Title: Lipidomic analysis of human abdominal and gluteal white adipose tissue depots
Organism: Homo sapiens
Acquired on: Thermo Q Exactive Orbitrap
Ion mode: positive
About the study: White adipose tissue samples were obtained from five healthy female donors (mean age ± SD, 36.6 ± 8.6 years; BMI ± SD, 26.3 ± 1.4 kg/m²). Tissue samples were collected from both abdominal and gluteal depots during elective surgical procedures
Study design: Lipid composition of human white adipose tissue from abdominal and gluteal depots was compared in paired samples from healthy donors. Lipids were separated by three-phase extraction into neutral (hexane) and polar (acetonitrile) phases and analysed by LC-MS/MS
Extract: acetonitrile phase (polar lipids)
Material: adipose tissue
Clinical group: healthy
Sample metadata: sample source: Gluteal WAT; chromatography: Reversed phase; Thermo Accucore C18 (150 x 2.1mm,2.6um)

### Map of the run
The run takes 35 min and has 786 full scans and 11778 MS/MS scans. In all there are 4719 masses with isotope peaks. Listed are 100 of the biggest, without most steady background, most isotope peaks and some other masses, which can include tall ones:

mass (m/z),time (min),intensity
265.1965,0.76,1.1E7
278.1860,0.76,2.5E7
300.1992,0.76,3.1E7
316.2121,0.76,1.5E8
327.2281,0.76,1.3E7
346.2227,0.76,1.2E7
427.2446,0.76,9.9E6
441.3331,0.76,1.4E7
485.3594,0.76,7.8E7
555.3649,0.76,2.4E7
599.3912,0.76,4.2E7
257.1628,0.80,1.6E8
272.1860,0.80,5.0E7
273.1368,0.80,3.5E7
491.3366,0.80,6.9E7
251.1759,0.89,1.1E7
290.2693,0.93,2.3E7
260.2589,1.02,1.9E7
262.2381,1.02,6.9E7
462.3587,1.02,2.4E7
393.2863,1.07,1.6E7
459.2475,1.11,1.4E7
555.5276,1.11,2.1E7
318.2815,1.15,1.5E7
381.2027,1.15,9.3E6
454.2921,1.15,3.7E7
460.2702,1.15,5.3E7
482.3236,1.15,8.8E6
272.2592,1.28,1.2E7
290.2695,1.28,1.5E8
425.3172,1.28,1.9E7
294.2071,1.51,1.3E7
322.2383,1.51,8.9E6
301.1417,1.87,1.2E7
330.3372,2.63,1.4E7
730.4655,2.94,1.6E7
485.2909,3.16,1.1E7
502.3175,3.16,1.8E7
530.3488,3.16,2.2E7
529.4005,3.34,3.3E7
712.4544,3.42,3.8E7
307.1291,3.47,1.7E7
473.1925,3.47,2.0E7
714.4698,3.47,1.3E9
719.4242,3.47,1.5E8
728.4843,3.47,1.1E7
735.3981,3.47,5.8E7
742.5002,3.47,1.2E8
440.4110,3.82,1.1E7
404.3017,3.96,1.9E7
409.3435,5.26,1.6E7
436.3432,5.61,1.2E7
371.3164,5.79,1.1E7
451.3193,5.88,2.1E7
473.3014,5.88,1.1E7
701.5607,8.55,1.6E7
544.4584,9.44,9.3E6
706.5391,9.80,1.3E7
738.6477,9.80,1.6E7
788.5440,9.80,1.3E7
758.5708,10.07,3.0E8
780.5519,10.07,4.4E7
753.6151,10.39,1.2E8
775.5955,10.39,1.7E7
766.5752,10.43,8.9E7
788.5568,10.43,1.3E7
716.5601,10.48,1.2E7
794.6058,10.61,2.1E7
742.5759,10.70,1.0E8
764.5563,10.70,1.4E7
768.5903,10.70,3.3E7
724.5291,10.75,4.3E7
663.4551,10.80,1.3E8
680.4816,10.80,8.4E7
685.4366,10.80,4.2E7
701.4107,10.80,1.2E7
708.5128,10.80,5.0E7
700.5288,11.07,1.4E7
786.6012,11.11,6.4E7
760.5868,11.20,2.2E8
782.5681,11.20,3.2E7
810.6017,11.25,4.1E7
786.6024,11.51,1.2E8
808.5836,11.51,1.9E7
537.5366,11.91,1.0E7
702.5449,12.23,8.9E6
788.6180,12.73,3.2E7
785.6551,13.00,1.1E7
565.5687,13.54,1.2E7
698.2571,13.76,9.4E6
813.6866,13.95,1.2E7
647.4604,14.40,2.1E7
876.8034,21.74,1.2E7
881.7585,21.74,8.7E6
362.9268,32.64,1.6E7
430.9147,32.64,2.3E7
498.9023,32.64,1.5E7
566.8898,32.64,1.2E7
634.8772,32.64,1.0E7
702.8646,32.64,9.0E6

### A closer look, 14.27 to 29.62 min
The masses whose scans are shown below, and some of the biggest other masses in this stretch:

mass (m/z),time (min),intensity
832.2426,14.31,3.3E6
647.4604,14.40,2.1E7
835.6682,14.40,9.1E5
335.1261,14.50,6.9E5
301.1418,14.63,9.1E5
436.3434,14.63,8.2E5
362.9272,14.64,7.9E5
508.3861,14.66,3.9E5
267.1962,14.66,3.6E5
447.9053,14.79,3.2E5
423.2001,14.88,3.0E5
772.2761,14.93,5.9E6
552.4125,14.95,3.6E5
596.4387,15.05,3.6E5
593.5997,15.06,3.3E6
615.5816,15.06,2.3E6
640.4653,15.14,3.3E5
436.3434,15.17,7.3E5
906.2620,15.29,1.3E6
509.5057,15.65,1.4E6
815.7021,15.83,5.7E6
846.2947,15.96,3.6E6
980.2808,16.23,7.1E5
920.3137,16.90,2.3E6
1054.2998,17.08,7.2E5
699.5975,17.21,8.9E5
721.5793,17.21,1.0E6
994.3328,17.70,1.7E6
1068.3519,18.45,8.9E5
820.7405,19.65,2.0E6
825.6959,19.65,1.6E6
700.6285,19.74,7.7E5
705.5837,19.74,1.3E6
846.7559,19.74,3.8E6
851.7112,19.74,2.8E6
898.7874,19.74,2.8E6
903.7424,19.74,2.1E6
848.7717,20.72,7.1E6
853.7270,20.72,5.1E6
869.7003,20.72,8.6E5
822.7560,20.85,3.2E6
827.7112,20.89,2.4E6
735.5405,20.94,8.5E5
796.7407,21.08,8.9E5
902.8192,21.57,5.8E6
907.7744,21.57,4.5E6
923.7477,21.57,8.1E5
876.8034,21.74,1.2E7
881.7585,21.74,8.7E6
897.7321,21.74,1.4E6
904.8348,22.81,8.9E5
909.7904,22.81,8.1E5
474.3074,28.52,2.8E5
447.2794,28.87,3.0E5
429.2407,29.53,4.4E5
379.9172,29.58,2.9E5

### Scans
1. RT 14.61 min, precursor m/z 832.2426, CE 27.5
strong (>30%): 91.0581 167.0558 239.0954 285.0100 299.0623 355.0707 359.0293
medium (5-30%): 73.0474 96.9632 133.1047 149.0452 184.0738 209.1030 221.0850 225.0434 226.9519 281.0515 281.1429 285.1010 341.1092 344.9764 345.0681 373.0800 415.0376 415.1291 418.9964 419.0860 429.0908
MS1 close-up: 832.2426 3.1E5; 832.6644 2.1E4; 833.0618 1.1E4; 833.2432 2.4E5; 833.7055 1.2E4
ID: Reads as siloxane background ion. Confidence 0.95.

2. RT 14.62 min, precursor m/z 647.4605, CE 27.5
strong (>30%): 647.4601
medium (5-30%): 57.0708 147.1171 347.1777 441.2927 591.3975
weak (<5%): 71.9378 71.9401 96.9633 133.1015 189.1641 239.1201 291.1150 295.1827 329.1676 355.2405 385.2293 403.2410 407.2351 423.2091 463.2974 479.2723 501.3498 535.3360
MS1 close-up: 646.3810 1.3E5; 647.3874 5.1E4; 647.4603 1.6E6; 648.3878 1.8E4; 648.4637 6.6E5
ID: Tentatively Irgafos 168, CC(C)(C)c1ccc(OP(Oc2ccc(C(C)(C)C)cc2C(C)(C)C)Oc2ccc(C(C)(C)C)cc2C(C)(C)C)c(C(C)(C)C)c1 (C42H63O3P, [M+H]+). Confidence 0.61.
Assigned peaks: 647.4601 C42H64O3P+ (precursor) | 591.3975 C38H56O3P+ (loss of C4H8) | 535.3360 C34H48O3P+ | 501.3498 C31H50O3P+ | 479.2723 C30H40O3P+ | 423.2091 C26H32O3P+ | 403.2410 C24H36O3P+ | 355.2405 C20H36O3P+ | 347.1777 C20H28O3P+ | 291.1150 C16H20O3P+ | 189.1641 C14H21+ | 147.1171 C11H15+ | 133.1015 C10H13+ | 57.0708 C4H9+
Structure candidates for C42H63O3P [M+H]+, most likely first: Irgafos 168, CC(C)(C)c1ccc(OP(Oc2ccc(C(C)(C)C)cc2C(C)(C)C)Oc2ccc(C(C)(C)C)cc2C(C)(C)C)c(C(C)(C)C)c1, p=61% | tris(3,5-ditert-butylphenyl) phosphite, CC(C)(C)c1cc(OP(Oc2cc(C(C)(C)C)cc(C(C)(C)C)c2)Oc2cc(C(C)(C)C)cc(C(C)(C)C)c2)cc(C(C)(C)C)c1, p=7% | other, p=32%

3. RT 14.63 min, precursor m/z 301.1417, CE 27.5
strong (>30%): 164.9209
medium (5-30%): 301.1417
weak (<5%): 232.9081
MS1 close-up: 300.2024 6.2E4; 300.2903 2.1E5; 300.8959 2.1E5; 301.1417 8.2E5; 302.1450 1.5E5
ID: The ion is C16H22NaO4+. Another ion of the same compound would help confirm this. Much of the strong signal is not assigned to this ion.

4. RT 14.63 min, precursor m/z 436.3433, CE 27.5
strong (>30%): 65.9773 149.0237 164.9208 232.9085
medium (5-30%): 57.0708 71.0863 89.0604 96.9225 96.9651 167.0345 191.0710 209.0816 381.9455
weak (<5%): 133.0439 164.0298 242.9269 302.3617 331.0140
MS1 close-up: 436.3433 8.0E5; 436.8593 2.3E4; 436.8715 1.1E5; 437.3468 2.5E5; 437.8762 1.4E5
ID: Tentatively Diisononyl phthalate, CC(C)CCCCCCOC(=O)c1ccccc1C(=O)OCCCCCCC(C)C or a related isomer (C26H42O4, [M+NH4]+). Confidence 0.66. Class: Benzene and substituted derivatives.
Assigned peaks: 209.0816 C11H13O4+ | 191.0710 C11H11O3+ | 167.0345 C8H7O4+ | 149.0237 C8H5O3+ | 71.0863 C5H11+ | 57.0708 C4H9+
Structure candidates for C26H42O4 [M+NH4]+, most likely first: Diisononyl phthalate, CC(C)CCCCCCOC(=O)c1ccccc1C(=O)OCCCCCCC(C)C, p=26% | 3-O-pentadecyl 1-O-propyl benzene-1,3-dicarboxylate, CCCCCCCCCCCCCCCOC(=O)c1cccc(C(=O)OCCC)c1, p=3% | Dinonyl phthalate, CCCCCCCCCOC(=O)c1ccccc1C(=O)OCCCCCCCCC, p=3% | Octyl decyl phthalate, CCCCCCCCCCOC(=O)c1ccccc1C(=O)OCCCCCCCC, p=3% | other, p=65%

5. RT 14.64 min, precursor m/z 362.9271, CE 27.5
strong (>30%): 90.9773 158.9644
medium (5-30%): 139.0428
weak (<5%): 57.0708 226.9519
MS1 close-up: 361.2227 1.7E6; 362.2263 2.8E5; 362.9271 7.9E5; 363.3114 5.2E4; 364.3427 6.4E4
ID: Reads as salt cluster ion. Confidence 0.94.

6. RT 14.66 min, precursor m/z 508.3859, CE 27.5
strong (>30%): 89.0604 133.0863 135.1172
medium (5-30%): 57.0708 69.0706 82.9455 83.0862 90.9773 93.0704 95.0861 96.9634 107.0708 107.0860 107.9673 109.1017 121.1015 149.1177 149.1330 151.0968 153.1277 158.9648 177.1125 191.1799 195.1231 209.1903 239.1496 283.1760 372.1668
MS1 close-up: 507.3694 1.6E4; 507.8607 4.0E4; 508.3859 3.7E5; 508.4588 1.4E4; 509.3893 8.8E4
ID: C26H54NO8+; most likely C26H50O8 as [M+NH4]+. No structure assigned. Confidence 0.77.
Assigned peaks: 283.1760 C12H27O7+ | 239.1496 C10H23O6+ | 209.1903 C14H25O+ | 195.1231 C8H19O5+ | 191.1799 C14H23+ | 177.1125 C8H17O4+ | 153.1277 C10H17O+ | 151.0968 C6H15O4+ | 149.1330 C11H17+ | 149.1177 C7H17O3+ | 135.1172 C10H15+ | 133.0863 C6H13O3+ | 121.1015 C9H13+ | 109.1017 C8H13+ | 107.0860 C8H11+ | 107.0708 C4H11O3+ | 95.0861 C7H11+ | 93.0704 C7H9+ | 89.0604 C4H9O2+ | 83.0862 C6H11+ | 69.0706 C5H9+ | 57.0708 C4H9+

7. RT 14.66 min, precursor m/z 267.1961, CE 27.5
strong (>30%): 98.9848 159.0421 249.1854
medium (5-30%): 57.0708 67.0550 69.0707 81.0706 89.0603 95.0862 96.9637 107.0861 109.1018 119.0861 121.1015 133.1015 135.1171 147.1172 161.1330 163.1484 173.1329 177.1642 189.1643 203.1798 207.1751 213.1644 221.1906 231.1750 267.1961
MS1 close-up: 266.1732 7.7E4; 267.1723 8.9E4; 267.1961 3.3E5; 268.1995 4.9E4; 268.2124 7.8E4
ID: The ion is C16H27O3+. Confidence 0.96.
Assigned peaks: 267.1961 C16H27O3+ (precursor) | 249.1854 C16H25O2+ (loss of H2O) | 231.1750 C16H23O+ (loss of 2 H2O) | 221.1906 C15H25O+ (loss of CH2O2) | 213.1644 C16H21+ (loss of 3 H2O) | 207.1751 C14H23O+ (loss of C2H4O2) | 203.1798 C15H23+ (loss of CH2O2 + H2O) | 189.1643 C14H21+ (loss of C2H6O3) | 177.1642 C13H21+ (loss of C3H6O3) | 173.1329 C13H17+ | 163.1484 C12H19+ | 161.1330 C12H17+ | 147.1172 C11H15+ | 135.1171 C10H15+ | 133.1015 C10H13+ | 121.1015 C9H13+ | 119.0861 C9H11+ | 109.1018 C8H13+ | 107.0861 C8H11+ | 95.0862 C7H11+ | 81.0706 C6H9+ | 69.0707 C5H9+ | 67.0550 C5H7+ | 57.0708 C4H9+

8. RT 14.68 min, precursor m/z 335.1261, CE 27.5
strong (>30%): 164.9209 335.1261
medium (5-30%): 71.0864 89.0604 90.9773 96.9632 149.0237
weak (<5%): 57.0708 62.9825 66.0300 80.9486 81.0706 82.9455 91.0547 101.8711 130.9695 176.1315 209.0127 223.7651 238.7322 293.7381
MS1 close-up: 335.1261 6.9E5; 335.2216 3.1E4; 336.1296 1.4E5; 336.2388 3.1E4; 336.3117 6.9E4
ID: The ion is C19H20NaO4+. Another ion of the same compound would help confirm this.

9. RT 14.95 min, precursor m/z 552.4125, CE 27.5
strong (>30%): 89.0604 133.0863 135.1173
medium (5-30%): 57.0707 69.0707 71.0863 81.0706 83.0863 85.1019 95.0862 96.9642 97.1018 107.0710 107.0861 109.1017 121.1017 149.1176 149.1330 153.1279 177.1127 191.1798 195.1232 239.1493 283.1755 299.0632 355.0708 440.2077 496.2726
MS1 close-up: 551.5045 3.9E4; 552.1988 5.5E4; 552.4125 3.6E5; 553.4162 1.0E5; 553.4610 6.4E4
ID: Best ion formula, uncertain: C28H58NO9+. Confidence 0.64.
Assigned peaks: 283.1755 C12H27O7+ | 239.1493 C10H23O6+ | 195.1232 C8H19O5+ | 191.1798 C14H23+ | 177.1127 C8H17O4+ | 153.1279 C10H17O+ | 149.1330 C11H17+ | 149.1176 C7H17O3+ | 135.1173 C10H15+ | 133.0863 C6H13O3+ | 121.1017 C9H13+ | 109.1017 C8H13+ | 107.0861 C8H11+ | 107.0710 C4H11O3+ | 97.1018 C7H13+ | 95.0862 C7H11+ | 89.0604 C4H9O2+ | 85.1019 C6H13+ | 83.0863 C6H11+ | 81.0706 C6H9+ | 71.0863 C5H11+ | 69.0707 C5H9+ | 57.0707 C4H9+

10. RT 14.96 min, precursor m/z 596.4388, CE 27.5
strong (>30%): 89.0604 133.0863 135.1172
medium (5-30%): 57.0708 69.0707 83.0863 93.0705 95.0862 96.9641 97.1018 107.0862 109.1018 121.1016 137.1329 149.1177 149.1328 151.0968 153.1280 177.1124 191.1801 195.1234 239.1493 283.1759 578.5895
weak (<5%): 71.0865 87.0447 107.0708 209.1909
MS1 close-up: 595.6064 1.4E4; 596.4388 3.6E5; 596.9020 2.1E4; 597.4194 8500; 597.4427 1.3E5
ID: Best ion formula, uncertain: C30H62NO10+. Confidence 0.52.
Assigned peaks: 283.1759 C12H27O7+ | 239.1493 C10H23O6+ | 209.1909 C14H25O+ | 195.1234 C8H19O5+ | 191.1801 C14H23+ | 177.1124 C8H17O4+ | 153.1280 C10H17O+ | 151.0968 C6H15O4+ | 149.1328 C11H17+ | 149.1177 C7H17O3+ | 137.1329 C10H17+ | 135.1172 C10H15+ | 133.0863 C6H13O3+ | 121.1016 C9H13+ | 109.1018 C8H13+ | 107.0862 C8H11+ | 107.0708 C4H11O3+ | 97.1018 C7H13+ | 95.0862 C7H11+ | 93.0705 C7H9+ | 89.0604 C4H9O2+ | 87.0447 C4H7O2+ | 83.0863 C6H11+ | 71.0865 C5H11+ | 69.0707 C5H9+ | 57.0708 C4H9+

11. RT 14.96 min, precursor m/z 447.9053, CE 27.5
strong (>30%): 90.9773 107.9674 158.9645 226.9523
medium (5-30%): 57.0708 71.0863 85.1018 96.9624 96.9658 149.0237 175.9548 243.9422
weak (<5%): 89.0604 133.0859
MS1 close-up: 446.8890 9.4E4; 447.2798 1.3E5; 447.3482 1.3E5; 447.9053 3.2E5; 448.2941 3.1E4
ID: Reads as inorganic or metal-containing ion. Confidence 0.80.

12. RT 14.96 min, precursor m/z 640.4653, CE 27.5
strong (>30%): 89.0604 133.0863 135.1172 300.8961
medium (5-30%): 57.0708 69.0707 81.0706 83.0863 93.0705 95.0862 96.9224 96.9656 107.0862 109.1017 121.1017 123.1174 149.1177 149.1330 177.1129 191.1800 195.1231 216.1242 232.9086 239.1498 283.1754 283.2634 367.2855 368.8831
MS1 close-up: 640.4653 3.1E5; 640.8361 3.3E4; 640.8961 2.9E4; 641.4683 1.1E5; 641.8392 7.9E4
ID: Best ion formula, uncertain: C32H66NO11+. The call may need more than this one scan. Confidence 0.79.
Assigned peaks: 283.2634 C18H35O2+ | 283.1754 C12H27O7+ | 239.1498 C10H23O6+ | 216.1242 C10H18NO4+ | 195.1231 C8H19O5+ | 191.1800 C14H23+ | 177.1129 C8H17O4+ | 149.1330 C11H17+ | 149.1177 C7H17O3+ | 135.1172 C10H15+ | 133.0863 C6H13O3+ | 123.1174 C9H15+ | 121.1017 C9H13+ | 109.1017 C8H13+ | 107.0862 C8H11+ | 95.0862 C7H11+ | 93.0705 C7H9+ | 89.0604 C4H9O2+ | 83.0863 C6H11+ | 81.0706 C6H9+ | 69.0707 C5H9+ | 57.0708 C4H9+

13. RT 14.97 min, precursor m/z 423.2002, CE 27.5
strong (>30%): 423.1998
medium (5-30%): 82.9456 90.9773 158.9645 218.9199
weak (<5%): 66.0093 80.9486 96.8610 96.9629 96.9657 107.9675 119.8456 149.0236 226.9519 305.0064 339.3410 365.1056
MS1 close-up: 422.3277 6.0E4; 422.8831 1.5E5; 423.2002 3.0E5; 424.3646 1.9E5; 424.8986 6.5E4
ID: The ion is C20H32NaO8+. Another ion of the same compound would help confirm this.

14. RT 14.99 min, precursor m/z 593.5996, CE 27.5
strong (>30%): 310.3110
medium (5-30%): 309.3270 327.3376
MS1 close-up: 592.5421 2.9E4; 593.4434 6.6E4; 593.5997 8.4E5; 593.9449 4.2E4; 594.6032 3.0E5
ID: [M+H]+ of C38H76N2O2; probably CCCCCCCCCCCCCCCCCC(=O)NCCNC(=O)CCCCCCCCCCCCCCCCC or a near isomer. Confidence 0.75. Class: Fatty Acyls.
Assigned peaks: 327.3376 C20H43N2O+ | 310.3110 C20H40NO+ | 309.3270 C20H41N2+

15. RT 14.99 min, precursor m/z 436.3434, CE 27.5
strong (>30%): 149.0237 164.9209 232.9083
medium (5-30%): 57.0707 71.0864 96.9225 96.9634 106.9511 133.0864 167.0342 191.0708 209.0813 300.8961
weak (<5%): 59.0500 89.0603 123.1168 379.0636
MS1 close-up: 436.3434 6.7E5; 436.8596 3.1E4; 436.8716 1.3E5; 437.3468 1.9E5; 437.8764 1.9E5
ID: Tentatively Diisononyl phthalate, CC(C)CCCCCCOC(=O)c1ccccc1C(=O)OCCCCCCC(C)C or a related isomer (C26H42O4, [M+NH4]+). Confidence 0.67.
Assigned peaks: 209.0813 C11H13O4+ | 191.0708 C11H11O3+ | 167.0342 C8H7O4+ | 149.0237 C8H5O3+ | 123.1168 C9H15+ | 71.0864 C5H11+ | 59.0500 C3H7O+ | 57.0707 C4H9+
Structure candidates for C26H42O4 [M+NH4]+, most likely first: Diisononyl phthalate, CC(C)CCCCCCOC(=O)c1ccccc1C(=O)OCCCCCCC(C)C, p=26% | 3-O-pentadecyl 1-O-propyl benzene-1,3-dicarboxylate, CCCCCCCCCCCCCCCOC(=O)c1cccc(C(=O)OCCC)c1, p=3% | Dinonyl phthalate, CCCCCCCCCOC(=O)c1ccccc1C(=O)OCCCCCCCCC, p=3% | Octyl decyl phthalate, CCCCCCCCCCOC(=O)c1ccccc1C(=O)OCCCCCCCC, p=3% | other, p=65%

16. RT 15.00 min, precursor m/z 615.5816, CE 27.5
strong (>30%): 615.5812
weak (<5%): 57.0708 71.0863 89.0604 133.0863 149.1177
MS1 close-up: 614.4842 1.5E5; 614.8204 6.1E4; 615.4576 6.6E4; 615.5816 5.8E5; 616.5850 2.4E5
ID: Appears at about the same time as scan 14, and together they fit one molecule, C38H76N2O2, as [M+H]+ there and [M+Na]+ here. [M+Na]+ of C38H76N2O2; probably CCCCCCCCCCCCCCCCCC(=O)NCCNC(=O)CCCCCCCCCCCCCCCCC or a near isomer. Another ion of the same compound would help confirm this. Confidence 0.71.
Assigned peaks: 615.5812 C38H76N2NaO2+ (precursor) | 71.0863 C5H11+ | 57.0708 C4H9+

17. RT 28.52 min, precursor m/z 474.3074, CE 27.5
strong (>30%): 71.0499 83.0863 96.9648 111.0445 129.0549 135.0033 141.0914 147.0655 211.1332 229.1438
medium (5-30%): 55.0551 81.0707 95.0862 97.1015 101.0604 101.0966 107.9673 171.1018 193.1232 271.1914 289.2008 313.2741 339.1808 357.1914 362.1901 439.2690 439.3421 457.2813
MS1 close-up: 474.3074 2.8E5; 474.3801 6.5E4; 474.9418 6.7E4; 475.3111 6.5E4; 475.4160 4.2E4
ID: Best ion formula, uncertain: C24H44NO8+. Confidence 0.75.
Assigned peaks: 457.2813 C24H41O8+ (loss of NH3) | 439.2690 C24H39O7+ (loss of H2O + NH3) | 357.1914 C18H29O7+ | 313.2741 C19H37O3+ | 271.1914 C15H27O4+ | 229.1438 C12H21O4+ | 211.1332 C12H19O3+ | 193.1232 C12H17O2+ | 171.1018 C9H15O3+ | 147.0655 C6H11O4+ | 141.0914 C8H13O2+ | 129.0549 C6H9O3+ | 111.0445 C6H7O2+ | 101.0966 C6H13O+ | 101.0604 C5H9O2+ | 97.1015 C7H13+ | 95.0862 C7H11+ | 83.0863 C6H11+ | 81.0707 C6H9+ | 71.0499 C4H7O+ | 55.0551 C4H7+

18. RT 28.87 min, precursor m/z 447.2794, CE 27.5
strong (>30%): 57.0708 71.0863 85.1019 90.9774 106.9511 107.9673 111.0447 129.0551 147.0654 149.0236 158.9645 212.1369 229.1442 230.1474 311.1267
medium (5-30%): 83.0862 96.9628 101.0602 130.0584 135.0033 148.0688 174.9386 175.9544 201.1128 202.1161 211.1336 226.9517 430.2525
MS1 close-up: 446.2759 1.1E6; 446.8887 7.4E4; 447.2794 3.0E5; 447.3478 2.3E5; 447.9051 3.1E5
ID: The ion is C22H40NO8+. What was isolated is the M+1 isotope of that ion. The spectrum may be mixed.

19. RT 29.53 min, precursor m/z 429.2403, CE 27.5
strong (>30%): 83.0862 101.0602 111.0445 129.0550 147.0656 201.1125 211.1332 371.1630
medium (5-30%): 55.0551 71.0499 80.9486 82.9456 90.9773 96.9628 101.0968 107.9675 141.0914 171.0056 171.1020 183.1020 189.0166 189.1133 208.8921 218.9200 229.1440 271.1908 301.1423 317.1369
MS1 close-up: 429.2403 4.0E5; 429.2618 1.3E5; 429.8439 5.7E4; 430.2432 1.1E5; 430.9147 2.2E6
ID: Probably not a sample metabolite as such: magnesium adduct ion, MgC14H37N4O9+. Confidence 0.75.

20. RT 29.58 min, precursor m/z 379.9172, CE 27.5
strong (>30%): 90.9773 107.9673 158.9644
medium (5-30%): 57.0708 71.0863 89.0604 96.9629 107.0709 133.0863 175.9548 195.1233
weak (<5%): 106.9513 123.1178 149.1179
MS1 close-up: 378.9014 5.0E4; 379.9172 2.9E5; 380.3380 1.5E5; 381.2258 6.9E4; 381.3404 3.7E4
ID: Probably not a sample metabolite as such: salt cluster ion, C4H4NO11Na6+. Confidence 0.87.

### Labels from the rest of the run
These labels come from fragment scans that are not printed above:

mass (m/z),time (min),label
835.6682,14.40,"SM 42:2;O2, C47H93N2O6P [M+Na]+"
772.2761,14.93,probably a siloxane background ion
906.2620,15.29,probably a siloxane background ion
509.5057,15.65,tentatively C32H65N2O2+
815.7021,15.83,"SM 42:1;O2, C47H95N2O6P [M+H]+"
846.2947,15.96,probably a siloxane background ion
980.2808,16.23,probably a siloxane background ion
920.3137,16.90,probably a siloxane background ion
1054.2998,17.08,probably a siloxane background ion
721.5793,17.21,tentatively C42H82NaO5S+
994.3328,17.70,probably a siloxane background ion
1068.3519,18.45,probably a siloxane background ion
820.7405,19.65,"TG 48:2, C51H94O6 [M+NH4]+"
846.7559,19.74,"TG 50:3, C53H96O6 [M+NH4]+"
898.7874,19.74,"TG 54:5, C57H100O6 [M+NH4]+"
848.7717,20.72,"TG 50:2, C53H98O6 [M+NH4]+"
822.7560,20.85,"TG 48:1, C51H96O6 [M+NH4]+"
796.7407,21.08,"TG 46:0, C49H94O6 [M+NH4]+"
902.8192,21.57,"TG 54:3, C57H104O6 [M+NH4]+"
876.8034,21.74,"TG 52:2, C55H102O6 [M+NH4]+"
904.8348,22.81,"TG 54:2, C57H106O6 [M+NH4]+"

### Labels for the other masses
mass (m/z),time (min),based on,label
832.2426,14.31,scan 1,probably a siloxane background ion
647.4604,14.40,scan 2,"tentatively Irgafos 168, C42H63O3P [M+H]+, usually a lab contaminant"
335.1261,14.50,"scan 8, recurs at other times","probably C19H20NaO4+ (perhaps background, or a peak's tail)"
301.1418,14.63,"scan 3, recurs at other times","probably C16H22NaO4+ (the spectrum may be mixed) (perhaps background, or a peak's tail)"
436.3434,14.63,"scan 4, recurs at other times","tentatively Diisononyl phthalate or an isomer, C26H42O4 [M+NH4]+, usually a lab contaminant (perhaps background, or a peak's tail)"
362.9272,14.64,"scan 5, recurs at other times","probably a salt cluster ion (perhaps background, or a peak's tail)"
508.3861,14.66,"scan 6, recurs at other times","probably C26H50O8 [M+NH4]+ (perhaps background, or a peak's tail)"
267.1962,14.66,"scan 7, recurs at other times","C16H27O3+ (perhaps background, or a peak's tail)"
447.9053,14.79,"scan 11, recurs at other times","probably an inorganic or metal-containing ion (perhaps background, or a peak's tail)"
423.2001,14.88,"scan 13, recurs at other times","probably C20H32NaO8+ (perhaps background, or a peak's tail)"
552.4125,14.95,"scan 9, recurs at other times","tentatively C28H58NO9+ (perhaps background, or a peak's tail)"
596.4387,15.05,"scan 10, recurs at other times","tentatively C30H62NO10+ (perhaps background, or a peak's tail)"
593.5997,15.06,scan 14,"likely CCCCCCCCCCCCCCCCCC(=O)NCCNC(=O)CCCCCCCCCCCCCCCCC or an isomer, C38H76N2O2 [M+H]+, usually a lab contaminant"
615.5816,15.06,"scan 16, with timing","probably [M+Na]+ of the molecule that gives 593.5997 (C38H76N2O2), usually a lab contaminant"
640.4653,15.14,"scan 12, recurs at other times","tentatively C32H66NO11+ (perhaps background, or a peak's tail)"
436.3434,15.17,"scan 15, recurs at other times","tentatively Diisononyl phthalate or an isomer, C26H42O4 [M+NH4]+, usually a lab contaminant (perhaps background, or a peak's tail)"
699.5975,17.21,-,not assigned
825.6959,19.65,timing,probably [M+Na]+ of the molecule that gives 820.7405 (TG 48:2)
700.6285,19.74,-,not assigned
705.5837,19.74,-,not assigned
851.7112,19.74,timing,probably [M+Na]+ of the molecule that gives 846.7559 (TG 50:3)
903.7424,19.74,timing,probably [M+Na]+ of the molecule that gives 898.7874 (TG 54:5)
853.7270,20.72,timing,probably [M+Na]+ of the molecule that gives 848.7717 (TG 50:2)
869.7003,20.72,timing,probably [M+K]+ of the molecule that gives 848.7717 (TG 50:2)
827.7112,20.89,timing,probably [M+Na]+ of the molecule that gives 822.7560 (TG 48:1)
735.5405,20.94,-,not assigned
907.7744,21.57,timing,probably [M+Na]+ of the molecule that gives 902.8192 (TG 54:3)
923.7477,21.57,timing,probably [M+K]+ of the molecule that gives 902.8192 (TG 54:3)
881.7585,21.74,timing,probably [M+Na]+ of the molecule that gives 876.8034 (TG 52:2)
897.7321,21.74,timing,probably [M+K]+ of the molecule that gives 876.8034 (TG 52:2)
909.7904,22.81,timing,probably [M+Na]+ of the molecule that gives 904.8348 (TG 54:2)
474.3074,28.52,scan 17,tentatively C24H44NO8+
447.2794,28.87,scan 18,perhaps an isotope peak of C22H40NO8+
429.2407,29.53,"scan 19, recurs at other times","probably a magnesium adduct ion (perhaps background, or a peak's tail)"
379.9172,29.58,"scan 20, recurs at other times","probably a salt cluster ion (perhaps background, or a peak's tail)"

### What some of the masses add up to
- At 15.06 min, 2 masses probably come from one molecule, likely CCCCCCCCCCCCCCCCCC(=O)NCCNC(=O)CCCCCCCCCCCCCCCCC or an isomer (C38H76N2O2), usually a lab contaminant: 593.5997 [M+H]+ and 615.5816 [M+Na]+.
- At 19.65 min, 2 masses probably come from one molecule, TG 48:2 (C51H94O6): 820.7405 [M+NH4]+ and 825.6959 [M+Na]+.
- At 19.74 min, 2 masses probably come from one molecule, TG 50:3 (C53H96O6): 846.7559 [M+NH4]+ and 851.7112 [M+Na]+.
- At 19.74 min, 2 masses probably come from one molecule, TG 54:5 (C57H100O6): 898.7874 [M+NH4]+ and 903.7424 [M+Na]+.
- At 20.72 min, 3 masses probably come from one molecule, TG 50:2 (C53H98O6): 848.7717 [M+NH4]+, 853.7270 [M+Na]+ and 869.7003 [M+K]+.
- At 20.85 min, 2 masses probably come from one molecule, TG 48:1 (C51H96O6): 822.7560 [M+NH4]+ and 827.7112 [M+Na]+.
- At 21.57 min, 3 masses probably come from one molecule, TG 54:3 (C57H104O6): 902.8192 [M+NH4]+, 907.7744 [M+Na]+ and 923.7477 [M+K]+.
- At 21.74 min, 3 masses probably come from one molecule, TG 52:2 (C55H102O6): 876.8034 [M+NH4]+, 881.7585 [M+Na]+ and 897.7321 [M+K]+.
- At 22.81 min, 2 masses probably come from one molecule, TG 54:2 (C57H106O6): 904.8348 [M+NH4]+ and 909.7904 [M+Na]+.